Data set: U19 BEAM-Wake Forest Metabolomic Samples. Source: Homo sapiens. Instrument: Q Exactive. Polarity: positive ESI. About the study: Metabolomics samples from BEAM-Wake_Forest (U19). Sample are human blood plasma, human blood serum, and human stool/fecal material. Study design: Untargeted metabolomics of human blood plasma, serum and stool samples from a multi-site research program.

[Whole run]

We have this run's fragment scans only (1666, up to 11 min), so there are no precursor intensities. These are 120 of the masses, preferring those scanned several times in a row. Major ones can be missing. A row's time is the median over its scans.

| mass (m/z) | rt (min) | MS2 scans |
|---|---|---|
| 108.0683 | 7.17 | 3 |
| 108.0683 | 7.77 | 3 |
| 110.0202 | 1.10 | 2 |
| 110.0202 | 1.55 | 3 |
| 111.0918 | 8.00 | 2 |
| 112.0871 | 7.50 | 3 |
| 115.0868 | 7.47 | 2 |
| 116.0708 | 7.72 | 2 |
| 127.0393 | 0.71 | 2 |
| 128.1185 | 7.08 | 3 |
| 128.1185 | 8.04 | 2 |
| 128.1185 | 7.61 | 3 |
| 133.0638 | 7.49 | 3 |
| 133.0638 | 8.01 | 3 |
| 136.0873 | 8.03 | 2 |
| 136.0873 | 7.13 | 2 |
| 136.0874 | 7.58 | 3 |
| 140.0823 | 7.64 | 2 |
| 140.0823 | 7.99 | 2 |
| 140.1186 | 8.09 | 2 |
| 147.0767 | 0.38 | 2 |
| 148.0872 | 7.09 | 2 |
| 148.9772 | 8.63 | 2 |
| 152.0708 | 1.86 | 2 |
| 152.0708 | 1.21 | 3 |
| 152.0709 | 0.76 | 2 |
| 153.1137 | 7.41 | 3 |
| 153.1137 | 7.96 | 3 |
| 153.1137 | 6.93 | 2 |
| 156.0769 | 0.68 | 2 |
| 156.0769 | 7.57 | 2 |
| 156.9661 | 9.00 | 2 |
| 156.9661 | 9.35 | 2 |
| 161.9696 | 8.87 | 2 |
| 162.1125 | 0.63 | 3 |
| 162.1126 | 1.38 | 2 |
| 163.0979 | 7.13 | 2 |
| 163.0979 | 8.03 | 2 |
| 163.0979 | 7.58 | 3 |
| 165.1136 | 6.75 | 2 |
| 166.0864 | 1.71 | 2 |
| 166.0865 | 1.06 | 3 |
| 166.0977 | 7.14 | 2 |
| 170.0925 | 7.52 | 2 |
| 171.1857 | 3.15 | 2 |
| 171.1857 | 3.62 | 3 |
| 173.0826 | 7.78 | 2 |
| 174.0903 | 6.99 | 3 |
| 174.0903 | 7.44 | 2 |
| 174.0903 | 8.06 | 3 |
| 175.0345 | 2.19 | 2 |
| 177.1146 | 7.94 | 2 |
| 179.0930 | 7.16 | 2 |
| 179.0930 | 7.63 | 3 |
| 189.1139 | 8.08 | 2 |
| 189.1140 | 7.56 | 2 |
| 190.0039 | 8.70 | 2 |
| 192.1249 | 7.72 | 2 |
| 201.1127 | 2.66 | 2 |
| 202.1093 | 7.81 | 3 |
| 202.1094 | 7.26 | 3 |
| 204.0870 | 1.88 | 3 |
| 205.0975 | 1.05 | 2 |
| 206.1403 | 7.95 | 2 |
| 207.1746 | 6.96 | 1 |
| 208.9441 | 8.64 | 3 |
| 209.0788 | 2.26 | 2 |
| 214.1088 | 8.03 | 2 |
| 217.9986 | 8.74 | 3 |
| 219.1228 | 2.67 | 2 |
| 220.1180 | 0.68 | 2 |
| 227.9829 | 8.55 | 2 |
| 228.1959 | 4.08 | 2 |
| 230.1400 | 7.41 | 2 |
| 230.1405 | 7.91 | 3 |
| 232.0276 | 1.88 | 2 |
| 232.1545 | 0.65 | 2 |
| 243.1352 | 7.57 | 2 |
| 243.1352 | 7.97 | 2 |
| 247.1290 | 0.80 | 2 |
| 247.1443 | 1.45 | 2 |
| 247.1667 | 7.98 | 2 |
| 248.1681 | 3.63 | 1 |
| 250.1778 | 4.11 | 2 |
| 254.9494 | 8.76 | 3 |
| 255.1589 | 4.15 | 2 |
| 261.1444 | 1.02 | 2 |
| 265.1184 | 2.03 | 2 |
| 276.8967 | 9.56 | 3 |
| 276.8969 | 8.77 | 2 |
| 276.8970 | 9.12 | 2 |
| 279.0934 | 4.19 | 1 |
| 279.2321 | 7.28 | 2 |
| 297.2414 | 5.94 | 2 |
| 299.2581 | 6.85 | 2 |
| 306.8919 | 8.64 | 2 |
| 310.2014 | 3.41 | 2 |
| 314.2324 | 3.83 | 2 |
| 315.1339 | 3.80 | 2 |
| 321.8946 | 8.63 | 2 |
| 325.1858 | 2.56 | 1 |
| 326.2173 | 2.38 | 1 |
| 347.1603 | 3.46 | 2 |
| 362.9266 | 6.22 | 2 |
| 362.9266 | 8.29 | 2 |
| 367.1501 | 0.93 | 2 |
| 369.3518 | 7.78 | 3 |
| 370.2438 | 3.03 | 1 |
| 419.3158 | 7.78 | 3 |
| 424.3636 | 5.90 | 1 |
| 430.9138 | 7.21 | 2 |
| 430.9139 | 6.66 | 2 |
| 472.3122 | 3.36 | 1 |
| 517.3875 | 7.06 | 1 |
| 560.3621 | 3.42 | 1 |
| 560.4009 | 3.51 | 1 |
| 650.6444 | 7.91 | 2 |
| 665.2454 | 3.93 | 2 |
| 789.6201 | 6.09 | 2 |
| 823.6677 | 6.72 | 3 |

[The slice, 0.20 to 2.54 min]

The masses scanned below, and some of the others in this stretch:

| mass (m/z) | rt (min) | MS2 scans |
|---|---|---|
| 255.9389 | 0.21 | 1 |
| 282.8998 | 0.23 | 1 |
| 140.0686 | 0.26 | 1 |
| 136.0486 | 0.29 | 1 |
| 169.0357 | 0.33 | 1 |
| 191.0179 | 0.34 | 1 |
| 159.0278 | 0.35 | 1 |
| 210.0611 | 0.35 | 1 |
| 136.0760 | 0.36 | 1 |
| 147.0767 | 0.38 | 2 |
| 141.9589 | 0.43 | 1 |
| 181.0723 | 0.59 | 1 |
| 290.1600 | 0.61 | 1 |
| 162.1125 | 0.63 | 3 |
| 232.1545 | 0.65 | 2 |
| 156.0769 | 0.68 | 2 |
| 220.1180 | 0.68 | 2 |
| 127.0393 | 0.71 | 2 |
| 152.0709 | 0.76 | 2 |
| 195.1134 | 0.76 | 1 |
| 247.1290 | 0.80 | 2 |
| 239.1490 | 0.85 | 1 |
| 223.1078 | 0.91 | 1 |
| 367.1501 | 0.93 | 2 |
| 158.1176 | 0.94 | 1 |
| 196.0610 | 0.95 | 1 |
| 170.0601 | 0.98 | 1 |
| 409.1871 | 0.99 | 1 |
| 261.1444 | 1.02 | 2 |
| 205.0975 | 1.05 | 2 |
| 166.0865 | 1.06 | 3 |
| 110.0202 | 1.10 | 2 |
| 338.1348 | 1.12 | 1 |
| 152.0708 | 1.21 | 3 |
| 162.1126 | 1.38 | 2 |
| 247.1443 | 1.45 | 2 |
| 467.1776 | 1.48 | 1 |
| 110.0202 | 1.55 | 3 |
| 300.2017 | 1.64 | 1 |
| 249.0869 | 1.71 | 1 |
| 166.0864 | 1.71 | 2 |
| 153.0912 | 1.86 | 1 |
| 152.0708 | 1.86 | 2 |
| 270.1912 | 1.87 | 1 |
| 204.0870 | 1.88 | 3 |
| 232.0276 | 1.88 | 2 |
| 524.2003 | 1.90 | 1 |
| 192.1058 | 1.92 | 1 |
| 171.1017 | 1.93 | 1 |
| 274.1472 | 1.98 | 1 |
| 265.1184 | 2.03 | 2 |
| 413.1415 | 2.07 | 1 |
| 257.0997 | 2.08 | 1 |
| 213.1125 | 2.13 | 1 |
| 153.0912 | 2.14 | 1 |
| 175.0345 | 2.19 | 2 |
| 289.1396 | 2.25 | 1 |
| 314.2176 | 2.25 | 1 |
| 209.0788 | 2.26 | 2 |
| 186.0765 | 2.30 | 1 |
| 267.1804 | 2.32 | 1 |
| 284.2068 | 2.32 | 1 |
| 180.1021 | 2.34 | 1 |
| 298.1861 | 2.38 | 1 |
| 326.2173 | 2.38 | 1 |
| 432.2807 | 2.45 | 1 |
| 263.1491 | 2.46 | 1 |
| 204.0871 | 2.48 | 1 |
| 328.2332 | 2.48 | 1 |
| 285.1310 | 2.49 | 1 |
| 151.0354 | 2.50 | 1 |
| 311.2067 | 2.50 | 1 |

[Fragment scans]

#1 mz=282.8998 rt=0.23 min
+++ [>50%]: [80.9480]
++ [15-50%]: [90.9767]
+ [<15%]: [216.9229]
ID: Reads as inorganic or metal-containing ion.

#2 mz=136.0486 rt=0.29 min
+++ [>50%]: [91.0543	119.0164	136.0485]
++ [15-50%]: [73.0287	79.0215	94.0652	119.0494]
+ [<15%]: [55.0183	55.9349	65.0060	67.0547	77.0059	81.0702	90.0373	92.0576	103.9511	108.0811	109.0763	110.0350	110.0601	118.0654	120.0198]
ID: By mass alone: 81.0702 C6H9+, 73.0287 C3H5O2+, 67.0547 C5H7+, 55.0183 C3H3O+. No confident formula. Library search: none.

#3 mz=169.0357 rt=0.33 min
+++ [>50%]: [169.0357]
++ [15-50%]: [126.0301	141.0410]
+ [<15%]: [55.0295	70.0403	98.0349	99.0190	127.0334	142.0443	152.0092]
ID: Level 2: Uric acid | C5H4N4O3 | [M+H]+ | O=c1[nH]c(=O)c2[nH]c(=O)[nH]c2[nH]1. Class: Organoheterocyclic compounds > Imidazopyrimidines.
Peak assignments:
98.0349 C3H4N3O+ loss of C2HNO2
99.0190 C3H3N2O2+ loss of C2H2N2O
126.0301 C4H4N3O2+ loss of HNCO
141.0410 C4H5N4O2+ loss of CO
169.0357 C5H5N4O3+ (precursor)

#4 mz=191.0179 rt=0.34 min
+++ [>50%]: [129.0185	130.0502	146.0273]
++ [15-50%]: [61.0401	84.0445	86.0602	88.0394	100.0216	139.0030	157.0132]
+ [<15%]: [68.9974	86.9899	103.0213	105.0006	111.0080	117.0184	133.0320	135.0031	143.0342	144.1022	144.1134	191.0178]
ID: Elutes with scan 3, and together they fit one molecule, C5H4N4O3, as [M+H]+ there and [M+Na]+ here. That would make the ion C5H4N4NaO3+.

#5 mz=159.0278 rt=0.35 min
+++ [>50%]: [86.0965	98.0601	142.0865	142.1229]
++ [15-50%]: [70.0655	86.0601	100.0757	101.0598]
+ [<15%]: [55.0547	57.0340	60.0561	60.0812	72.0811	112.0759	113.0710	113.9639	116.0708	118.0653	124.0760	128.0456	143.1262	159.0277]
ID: Tentative composition C5H4N4NaO+. Another ion of the same compound would help confirm this. Some main peaks are unassigned, so the spectrum may be mixed.

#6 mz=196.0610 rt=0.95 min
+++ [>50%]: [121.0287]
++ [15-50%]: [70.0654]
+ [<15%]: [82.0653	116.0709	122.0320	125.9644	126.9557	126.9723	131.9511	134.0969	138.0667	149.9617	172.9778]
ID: Ion formula C9H10NO4+; adduct and structure open. Likely class: Carboxylic acids and derivatives.
Peak assignments:
82.0653 C5H8N+
121.0287 C7H5O2+ loss of C2H5NO2

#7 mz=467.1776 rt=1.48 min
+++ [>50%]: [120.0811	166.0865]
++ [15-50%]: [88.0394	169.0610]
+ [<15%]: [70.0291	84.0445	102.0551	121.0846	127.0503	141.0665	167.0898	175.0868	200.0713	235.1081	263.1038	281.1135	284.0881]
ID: Likely formula C20H26N4O9 ([M+H]+, ion C20H27N4O9+). Likely class: Polypeptides.
Peak assignments:
84.0445 C4H6NO+
88.0394 C3H6NO2+
120.0811 C8H10N+
141.0665 C6H9N2O2+
166.0865 C9H12NO2+
169.0610 C7H9N2O3+
200.0713 C12H10NO2+
235.1081 C12H15N2O3+
263.1038 C13H15N2O4+
281.1135 C13H17N2O5+
284.0881 C11H14N3O6+
Ranked candidates for C20H26N4O9 [M+H]+:
NC(CCC(=O)O)C(=O)NCC(=O)NC(CC(=O)O)C(=O)NC(Cc1ccccc1)C(=O)O (in silico) 0.20
not listed 0.80

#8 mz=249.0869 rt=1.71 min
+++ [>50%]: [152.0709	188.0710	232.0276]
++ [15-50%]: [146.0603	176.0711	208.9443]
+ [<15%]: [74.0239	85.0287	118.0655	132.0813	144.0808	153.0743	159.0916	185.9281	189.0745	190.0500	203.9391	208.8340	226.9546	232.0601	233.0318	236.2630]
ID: Likely formula C12H12N2O4 ([M+H]+, ion C12H13N2O4+).
Peak assignments:
74.0239 C2H4NO2+
85.0287 C4H5O2+
118.0655 C8H8N+
132.0813 C9H10N+
144.0808 C10H10N+
146.0603 C9H8NO+
152.0709 C8H10NO2+ loss of C4H3NO2
159.0916 C10H11N2+ loss of C2H2O4
176.0711 C10H10NO2+ loss of C2H3NO2
188.0710 C11H10NO2+ loss of CH3NO2
190.0500 C10H8NO3+ loss of C2H5NO
232.0601 C12H10NO4+ loss of NH3
Ranked candidates for C12H12N2O4 [M+H]+:
2-(carboxyamino)-3-(1H-indol-3-yl)propanoic acid, O=C(O)NC(Cc1c[nH]c2ccccc12)C(=O)O 0.45
3-(2-amino-2-carboxyethyl)indole-1-carboxylic acid, NC(Cc1cn(C(=O)O)c2ccccc12)C(=O)O 0.14
not listed 0.41

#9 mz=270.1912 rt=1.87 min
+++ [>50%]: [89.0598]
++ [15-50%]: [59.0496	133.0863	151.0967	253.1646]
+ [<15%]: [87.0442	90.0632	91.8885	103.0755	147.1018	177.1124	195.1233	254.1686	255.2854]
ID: Likely formula C11H24O6 ([M+NH4]+, ion C11H28NO6+). Likely class: Organooxygen compounds.
Peak assignments:
59.0496 C3H7O+
89.0598 C4H9O2+
103.0755 C5H11O2+
133.0863 C6H13O3+
147.1018 C7H15O3+
151.0967 C6H15O4+
177.1124 C8H17O4+
195.1233 C8H19O5+ loss of C3H9NO
253.1646 C11H25O6+ loss of NH3
Ranked candidates for C11H24O6 [M+NH4]+:
CC(CO)OCCOCCOCCOCCO (in silico) 0.10
CC(O)COCCOCCOCCOCCO 0.10
2,5,8,11,14-Pentaoxahexadecan-16-ol, COCCOCCOCCOCCOCCO 0.07
not listed 0.73

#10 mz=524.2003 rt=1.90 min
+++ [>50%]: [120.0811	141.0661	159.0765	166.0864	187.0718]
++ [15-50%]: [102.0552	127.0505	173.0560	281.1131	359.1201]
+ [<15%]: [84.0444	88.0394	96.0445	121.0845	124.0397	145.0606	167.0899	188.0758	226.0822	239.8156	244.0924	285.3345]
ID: Likely formula C22H29N5O10 ([M+H]+, ion C22H30N5O10+). Likely class: Polypeptides.
Peak assignments:
84.0444 C4H6NO+
88.0394 C3H6NO2+
96.0445 C5H6NO+
102.0552 C4H8NO2+
120.0811 C8H10N+
124.0397 C6H6NO2+
127.0505 C5H7N2O2+
141.0661 C6H9N2O2+
145.0606 C5H9N2O3+
159.0765 C6H11N2O3+
166.0864 C9H12NO2+
173.0560 C6H9N2O4+
187.0718 C7H11N2O4+
226.0822 C9H12N3O4+
244.0924 C9H14N3O5+
281.1131 C13H17N2O5+
359.1201 C13H19N4O8+

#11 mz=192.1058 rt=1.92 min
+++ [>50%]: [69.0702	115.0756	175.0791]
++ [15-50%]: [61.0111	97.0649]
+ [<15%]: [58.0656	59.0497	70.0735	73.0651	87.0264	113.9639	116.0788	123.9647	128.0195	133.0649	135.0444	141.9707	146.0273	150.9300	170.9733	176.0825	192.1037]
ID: Ion formula C8H18NO2S+; adduct and structure open.
Peak assignments:
58.0656 C3H8N+
59.0497 C3H7O+
61.0111 C2H5S+
69.0702 C5H9+
73.0651 C4H9O+
87.0264 C4H7S+
97.0649 C6H9O+
115.0756 C6H11O2+ loss of C2H7NS
175.0791 C8H15O2S+ loss of NH3
192.1037 C8H18NO2S+ (precursor)

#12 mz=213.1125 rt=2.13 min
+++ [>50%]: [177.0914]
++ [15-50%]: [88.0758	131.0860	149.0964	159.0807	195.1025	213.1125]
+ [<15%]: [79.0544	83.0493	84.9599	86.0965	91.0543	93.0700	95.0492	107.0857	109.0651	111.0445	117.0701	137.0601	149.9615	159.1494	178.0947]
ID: Ion formula C11H17O4+; adduct and structure open.
Peak assignments:
83.0493 C5H7O+
91.0543 C7H7+
93.0700 C7H9+
95.0492 C6H7O+
107.0857 C8H11+
109.0651 C7H9O+
111.0445 C6H7O2+
117.0701 C9H9+
131.0860 C10H11+
137.0601 C8H9O2+ loss of C3H8O2
149.0964 C10H13O+ loss of CH2O2 + H2O
159.0807 C11H11O+ loss of 3 H2O
177.0914 C11H13O2+ loss of 2 H2O
195.1025 C11H15O3+ loss of H2O
213.1125 C11H17O4+ (precursor)

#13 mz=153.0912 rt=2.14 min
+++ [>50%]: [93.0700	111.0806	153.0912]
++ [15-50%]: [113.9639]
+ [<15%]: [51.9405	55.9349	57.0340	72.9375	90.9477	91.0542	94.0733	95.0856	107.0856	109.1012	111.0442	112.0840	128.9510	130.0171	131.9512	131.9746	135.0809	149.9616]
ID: Ion formula C9H13O2+; adduct and structure open.
Peak assignments:
57.0340 C3H5O+ loss of C6H8O
91.0542 C7H7+ loss of C2H6O2
93.0700 C7H9+ loss of C2H4O2
95.0856 C7H11+ loss of C2H2O2
107.0856 C8H11+ loss of CH2O2
111.0806 C7H11O+ loss of C2H2O
135.0809 C9H11O+ loss of H2O
153.0912 C9H13O2+ (precursor)

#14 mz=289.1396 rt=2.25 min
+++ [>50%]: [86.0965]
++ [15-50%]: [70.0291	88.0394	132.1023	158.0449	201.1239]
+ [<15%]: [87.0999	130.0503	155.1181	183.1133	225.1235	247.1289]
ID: Likely formula C12H20N2O6 ([M+H]+, ion C12H21N2O6+). Likely class: Carboxylic acids and derivatives.
Peak assignments:
70.0291 C3H4NO+
86.0965 C5H12N+
88.0394 C3H6NO2+
130.0503 C5H8NO3+
132.1023 C6H14NO2+
155.1181 C8H15N2O+
158.0449 C6H8NO4+
201.1239 C9H17N2O3+ loss of C3H4O3
225.1235 C11H17N2O3+ loss of CH2O2 + H2O
247.1289 C10H19N2O5+ loss of C2H2O

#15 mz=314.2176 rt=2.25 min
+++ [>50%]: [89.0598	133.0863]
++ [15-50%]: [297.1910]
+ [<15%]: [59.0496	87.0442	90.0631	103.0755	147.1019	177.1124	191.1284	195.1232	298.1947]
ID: Likely formula C13H28O7 ([M+NH4]+, ion C13H32NO7+). Likely class: Organooxygen compounds.
Peak assignments:
59.0496 C3H7O+
89.0598 C4H9O2+
103.0755 C5H11O2+
133.0863 C6H13O3+
147.1019 C7H15O3+
195.1232 C8H19O5+
297.1910 C13H29O7+ loss of NH3

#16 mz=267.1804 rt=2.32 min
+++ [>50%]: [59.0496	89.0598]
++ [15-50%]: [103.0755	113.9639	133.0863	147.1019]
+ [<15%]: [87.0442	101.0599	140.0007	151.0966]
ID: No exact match. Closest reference: 2,5,8,11,14-Pentaoxahexadecan-16-ol, COCCOCCOCCOCCOCCO ([M+H]+ 253.1646), shifted by +14.0157 (+CH2). (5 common, 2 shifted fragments) Ion C12H27O6+, neutral C12H26O6. Treat the relationship as a lead only.
Peak assignments:
59.0496 C3H7O+
87.0442 C4H7O2+
89.0598 C4H9O2+
101.0599 C5H9O2+
103.0755 C5H11O2+
133.0863 C6H13O3+
147.1019 C7H15O3+

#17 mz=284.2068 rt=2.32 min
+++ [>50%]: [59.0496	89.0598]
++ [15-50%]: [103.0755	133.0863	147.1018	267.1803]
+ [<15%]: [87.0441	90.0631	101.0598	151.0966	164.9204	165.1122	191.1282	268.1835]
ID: Appears at about the same time as scan 16, and together they fit one molecule, C12H26O6, as [M+H]+ there and [M+NH4]+ here. That would make the ion C12H30NO6+.
Peak assignments:
59.0496 C3H7O+
89.0598 C4H9O2+
101.0598 C5H9O2+
103.0755 C5H11O2+
133.0863 C6H13O3+
147.1018 C7H15O3+
151.0966 C6H15O4+
191.1282 C9H19O4+
267.1803 C12H27O6+ loss of NH3
Ranked candidates for C12H26O6 [M+NH4]+:
CC(CO)OCC(C)OCCOCCOCCO (in silico) 0.05
CC(O)COC(C)COCCOCCOCCO (in silico) 0.05
COCCOCCOCCOCCOC(C)CO 0.03
not listed 0.87

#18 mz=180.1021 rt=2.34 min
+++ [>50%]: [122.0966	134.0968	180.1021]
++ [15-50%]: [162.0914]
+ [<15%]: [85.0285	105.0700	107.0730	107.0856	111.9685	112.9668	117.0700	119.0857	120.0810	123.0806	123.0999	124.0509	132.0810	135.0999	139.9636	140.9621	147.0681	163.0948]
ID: Likely formula C10H13NO2 ([M+H]+, ion C10H14NO2+). Likely class: Benzene and substituted derivatives.
Peak assignments:
85.0285 C4H5O2+ loss of C6H9N
107.0856 C8H11+ loss of C2H3NO2
117.0700 C9H9+ loss of CH5NO2
119.0857 C9H11+ loss of CH3NO2
120.0810 C8H10N+ loss of C2H4O2
122.0966 C8H12N+ loss of C2H2O2
123.0806 C8H11O+ loss of C2H3NO
134.0968 C9H12N+ loss of CH2O2
147.0681 C9H9NO+•
162.0914 C10H12NO+ loss of H2O
180.1021 C10H14NO2+ (precursor)

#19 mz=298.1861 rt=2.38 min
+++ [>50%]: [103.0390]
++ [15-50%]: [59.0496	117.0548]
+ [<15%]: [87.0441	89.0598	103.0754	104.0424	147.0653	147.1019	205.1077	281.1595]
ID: Likely formula C12H24O7 ([M+NH4]+, ion C12H28NO7+). Likely class: Carboxylic acids and derivatives.
Peak assignments:
59.0496 C3H7O+
87.0441 C4H7O2+
89.0598 C4H9O2+
103.0390 C4H7O3+
103.0754 C5H11O2+
117.0548 C5H9O3+
147.0653 C6H11O4+
281.1595 C12H25O7+ loss of NH3
Ranked candidates for C12H24O7 [M+NH4]+:
COCCOCCOCCOCCOCC(=O)OC 0.25
COCCOCCOCCOCC(=O)OCCOC (in silico) 0.07
not listed 0.68

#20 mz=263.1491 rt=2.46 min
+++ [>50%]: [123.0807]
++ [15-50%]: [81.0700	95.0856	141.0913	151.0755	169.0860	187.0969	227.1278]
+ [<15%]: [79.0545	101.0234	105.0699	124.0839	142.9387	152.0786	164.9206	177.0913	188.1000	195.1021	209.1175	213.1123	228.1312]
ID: Likely formula C12H22O6 ([M+H]+, ion C12H23O6+).
Peak assignments:
79.0545 C6H7+
81.0700 C6H9+
95.0856 C7H11+
101.0234 C4H5O3+
105.0699 C8H9+
123.0807 C8H11O+
141.0913 C8H13O2+
151.0755 C9H11O2+
169.0860 C9H13O3+
177.0913 C11H13O2+
187.0969 C9H15O4+ loss of C3H8O2
195.1021 C11H15O3+
209.1175 C12H17O3+ loss of 3 H2O
213.1123 C11H17O4+
227.1278 C12H19O4+ loss of 2 H2O

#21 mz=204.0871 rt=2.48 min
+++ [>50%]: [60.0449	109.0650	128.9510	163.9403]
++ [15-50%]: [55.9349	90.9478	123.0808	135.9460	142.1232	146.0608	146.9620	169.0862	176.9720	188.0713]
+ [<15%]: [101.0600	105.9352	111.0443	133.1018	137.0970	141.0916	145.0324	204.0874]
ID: Tentative composition C8H14NO5+. The call may need more than this one scan. Some main peaks are unassigned, so the spectrum may be mixed.

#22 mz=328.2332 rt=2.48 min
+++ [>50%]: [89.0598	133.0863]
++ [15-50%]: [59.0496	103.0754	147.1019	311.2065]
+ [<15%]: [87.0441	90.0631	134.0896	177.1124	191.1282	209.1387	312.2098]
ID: Likely formula C14H30O7 ([M+NH4]+, ion C14H34NO7+). Likely class: Organooxygen compounds.
Peak assignments:
59.0496 C3H7O+
87.0441 C4H7O2+
89.0598 C4H9O2+
103.0754 C5H11O2+
133.0863 C6H13O3+
147.1019 C7H15O3+
177.1124 C8H17O4+
311.2065 C14H31O7+ loss of NH3
Ranked candidates for C14H30O7 [M+NH4]+:
OCCCOCCOCCOCCOCCOCCCO 0.10
OCCCOCCCOCCOCCOCCOCCO (in silico) 0.05
CC(O)COC(C)COCCOCCOCCOCCO (in silico) 0.04
not listed 0.81

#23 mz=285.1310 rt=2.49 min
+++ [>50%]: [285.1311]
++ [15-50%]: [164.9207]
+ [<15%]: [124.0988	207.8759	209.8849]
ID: Elutes with scan 20, and the two masses fit one molecule, C12H22O6, as [M+H]+ there and [M+Na]+ here. The ion is then C12H22NaO6+.

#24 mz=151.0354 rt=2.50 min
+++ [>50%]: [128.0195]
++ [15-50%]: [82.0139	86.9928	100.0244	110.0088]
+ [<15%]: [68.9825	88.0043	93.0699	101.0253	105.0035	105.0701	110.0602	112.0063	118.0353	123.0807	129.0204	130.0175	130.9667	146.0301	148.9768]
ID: Probably not a sample metabolite as such: magnesium adduct ion, MgC5H7N2O2+.

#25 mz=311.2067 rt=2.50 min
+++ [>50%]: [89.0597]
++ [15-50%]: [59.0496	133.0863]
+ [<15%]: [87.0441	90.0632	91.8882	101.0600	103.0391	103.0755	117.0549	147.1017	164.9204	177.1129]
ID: Elutes with scan 22, and together they fit one molecule, C14H30O7, as [M+NH4]+ there and [M+H]+ here. So this ion is probably C14H31O7+.
Peak assignments:
59.0496 C3H7O+
87.0441 C4H7O2+
89.0597 C4H9O2+
101.0600 C5H9O2+
103.0391 C4H7O3+
103.0755 C5H11O2+
117.0549 C5H9O3+
133.0863 C6H13O3+
147.1017 C7H15O3+
Ranked candidates for C14H30O7 [M+H]+:
CC(O)COC(C)COCCOCCOCCOCCO (in silico) 0.08
CC(CO)OCC(C)OCCOCCOCCOCCO (in silico) 0.07
CC(O)COCCOCCOCCOCCOCC(C)O (in silico) 0.03
not listed 0.82

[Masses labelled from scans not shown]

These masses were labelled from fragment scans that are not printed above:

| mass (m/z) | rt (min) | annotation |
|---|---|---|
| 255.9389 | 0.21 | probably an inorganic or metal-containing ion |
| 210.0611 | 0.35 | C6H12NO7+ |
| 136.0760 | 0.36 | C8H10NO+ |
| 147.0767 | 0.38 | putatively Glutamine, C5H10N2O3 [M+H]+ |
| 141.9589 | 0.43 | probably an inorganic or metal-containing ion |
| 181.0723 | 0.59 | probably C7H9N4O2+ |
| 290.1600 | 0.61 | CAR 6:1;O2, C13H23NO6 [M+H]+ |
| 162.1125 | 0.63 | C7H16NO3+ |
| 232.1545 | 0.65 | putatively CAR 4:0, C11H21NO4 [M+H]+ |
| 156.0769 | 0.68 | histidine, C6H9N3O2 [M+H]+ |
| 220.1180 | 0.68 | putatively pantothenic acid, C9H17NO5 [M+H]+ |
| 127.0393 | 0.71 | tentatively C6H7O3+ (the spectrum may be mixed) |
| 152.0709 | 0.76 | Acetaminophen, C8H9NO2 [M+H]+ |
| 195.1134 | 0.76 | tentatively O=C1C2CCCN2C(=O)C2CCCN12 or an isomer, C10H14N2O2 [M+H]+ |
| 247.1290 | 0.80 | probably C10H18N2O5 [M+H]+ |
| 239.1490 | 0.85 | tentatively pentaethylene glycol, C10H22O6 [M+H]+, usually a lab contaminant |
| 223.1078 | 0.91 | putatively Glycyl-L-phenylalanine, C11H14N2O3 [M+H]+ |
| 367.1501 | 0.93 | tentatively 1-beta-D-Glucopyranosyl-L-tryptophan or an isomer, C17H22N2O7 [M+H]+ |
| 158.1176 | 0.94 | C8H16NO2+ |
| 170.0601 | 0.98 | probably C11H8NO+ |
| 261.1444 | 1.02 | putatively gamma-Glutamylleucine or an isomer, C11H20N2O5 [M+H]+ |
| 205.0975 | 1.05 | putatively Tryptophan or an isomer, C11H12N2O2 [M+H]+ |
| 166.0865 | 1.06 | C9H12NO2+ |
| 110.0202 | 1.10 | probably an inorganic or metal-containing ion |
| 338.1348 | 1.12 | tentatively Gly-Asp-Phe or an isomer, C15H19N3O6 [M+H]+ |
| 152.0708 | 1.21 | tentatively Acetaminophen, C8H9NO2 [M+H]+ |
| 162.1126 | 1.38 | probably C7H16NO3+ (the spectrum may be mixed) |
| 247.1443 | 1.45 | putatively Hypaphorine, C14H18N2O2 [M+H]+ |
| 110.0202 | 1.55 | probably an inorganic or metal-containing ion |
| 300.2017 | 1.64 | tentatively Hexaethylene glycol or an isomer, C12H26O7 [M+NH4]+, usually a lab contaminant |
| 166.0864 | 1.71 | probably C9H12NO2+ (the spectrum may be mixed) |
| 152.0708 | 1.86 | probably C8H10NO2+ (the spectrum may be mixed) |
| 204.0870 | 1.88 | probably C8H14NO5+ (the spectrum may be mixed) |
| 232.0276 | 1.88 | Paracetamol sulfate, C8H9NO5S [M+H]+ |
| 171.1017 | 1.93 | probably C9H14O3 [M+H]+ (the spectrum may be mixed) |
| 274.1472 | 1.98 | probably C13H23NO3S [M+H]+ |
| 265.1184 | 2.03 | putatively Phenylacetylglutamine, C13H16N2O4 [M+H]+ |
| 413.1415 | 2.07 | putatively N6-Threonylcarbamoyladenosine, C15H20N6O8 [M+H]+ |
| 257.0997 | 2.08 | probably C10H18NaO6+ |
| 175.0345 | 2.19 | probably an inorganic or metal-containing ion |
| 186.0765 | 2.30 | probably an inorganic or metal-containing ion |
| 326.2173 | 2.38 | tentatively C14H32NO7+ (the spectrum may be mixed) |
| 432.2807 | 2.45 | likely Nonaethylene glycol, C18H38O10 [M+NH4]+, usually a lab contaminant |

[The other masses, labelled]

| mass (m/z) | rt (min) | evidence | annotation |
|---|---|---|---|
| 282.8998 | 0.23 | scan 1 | probably an inorganic or metal-containing ion |
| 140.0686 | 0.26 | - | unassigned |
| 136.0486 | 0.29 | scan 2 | unassigned |
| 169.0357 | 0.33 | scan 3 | putatively Uric acid, C5H4N4O3 [M+H]+ |
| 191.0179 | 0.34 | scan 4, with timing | probably [M+Na]+ of the molecule that gives 169.0357 (putatively Uric acid) |
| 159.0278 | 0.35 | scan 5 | tentatively C5H4N4NaO+ (the spectrum may be mixed) |
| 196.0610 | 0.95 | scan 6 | C9H10NO4+ |
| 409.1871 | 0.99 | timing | probably [2M+H]+ of the molecule that gives 205.0975 (putatively Tryptophan or an isomer) |
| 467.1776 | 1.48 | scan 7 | probably C20H26N4O9 [M+H]+ |
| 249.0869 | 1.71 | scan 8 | probably C12H12N2O4 [M+H]+ |
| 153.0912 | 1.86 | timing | probably [M+H-H2O]+ of the molecule that gives 171.1017 (C9H14O3) |
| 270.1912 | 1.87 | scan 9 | probably C11H24O6 [M+NH4]+ |
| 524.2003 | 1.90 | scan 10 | probably C22H29N5O10 [M+H]+ |
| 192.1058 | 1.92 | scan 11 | C8H18NO2S+ |
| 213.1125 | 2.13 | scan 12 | C11H17O4+ |
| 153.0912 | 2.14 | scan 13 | C9H13O2+ |
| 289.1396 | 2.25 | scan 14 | probably C12H20N2O6 [M+H]+ |
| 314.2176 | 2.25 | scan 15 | probably C13H28O7 [M+NH4]+ |
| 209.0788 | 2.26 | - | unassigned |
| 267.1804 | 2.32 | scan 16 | probably C12H26O6 [M+H]+ |
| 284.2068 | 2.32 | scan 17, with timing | probably [M+NH4]+ of the molecule that gives 267.1804 (C12H26O6) |
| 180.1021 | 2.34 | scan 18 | probably C10H13NO2 [M+H]+ |
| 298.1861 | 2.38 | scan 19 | probably C12H24O7 [M+NH4]+ |
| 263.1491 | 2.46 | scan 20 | probably C12H22O6 [M+H]+ |
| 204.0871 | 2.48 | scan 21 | tentatively C8H14NO5+ (the spectrum may be mixed) |
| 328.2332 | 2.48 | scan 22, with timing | probably [M+NH4]+ of the molecule that gives 311.2067 (C14H30O7) |
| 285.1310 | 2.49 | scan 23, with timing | probably [M+Na]+ of the molecule that gives 263.1491 (C12H22O6) |
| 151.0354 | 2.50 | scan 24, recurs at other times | probably a magnesium adduct ion (perhaps background, or a peak's tail) |
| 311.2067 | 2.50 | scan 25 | probably C14H30O7 [M+H]+ |

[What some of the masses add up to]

- At 0.33 min, 2 masses probably come from one molecule, putatively Uric acid (C5H4N4O3): 169.0357 [M+H]+ and 191.0179 [M+Na]+.
- At 1.05 min, 2 masses probably come from one molecule, putatively Tryptophan or an isomer (C11H12N2O2): 205.0975 [M+H]+ and 409.1871 [2M+H]+.
- At 1.93 min, 2 masses probably come from one molecule, C9H14O3: 171.1017 [M+H]+ and 153.0912 [M+H-H2O]+.
- At 2.32 min, 2 masses probably come from one molecule, C12H26O6: 267.1804 [M+H]+ and 284.2068 [M+NH4]+.
- At 2.46 min, 2 masses probably come from one molecule, C12H22O6: 263.1491 [M+H]+ and 285.1310 [M+Na]+.
- At 2.50 min, 2 masses probably come from one molecule, C14H30O7: 311.2067 [M+H]+ and 328.2332 [M+NH4]+.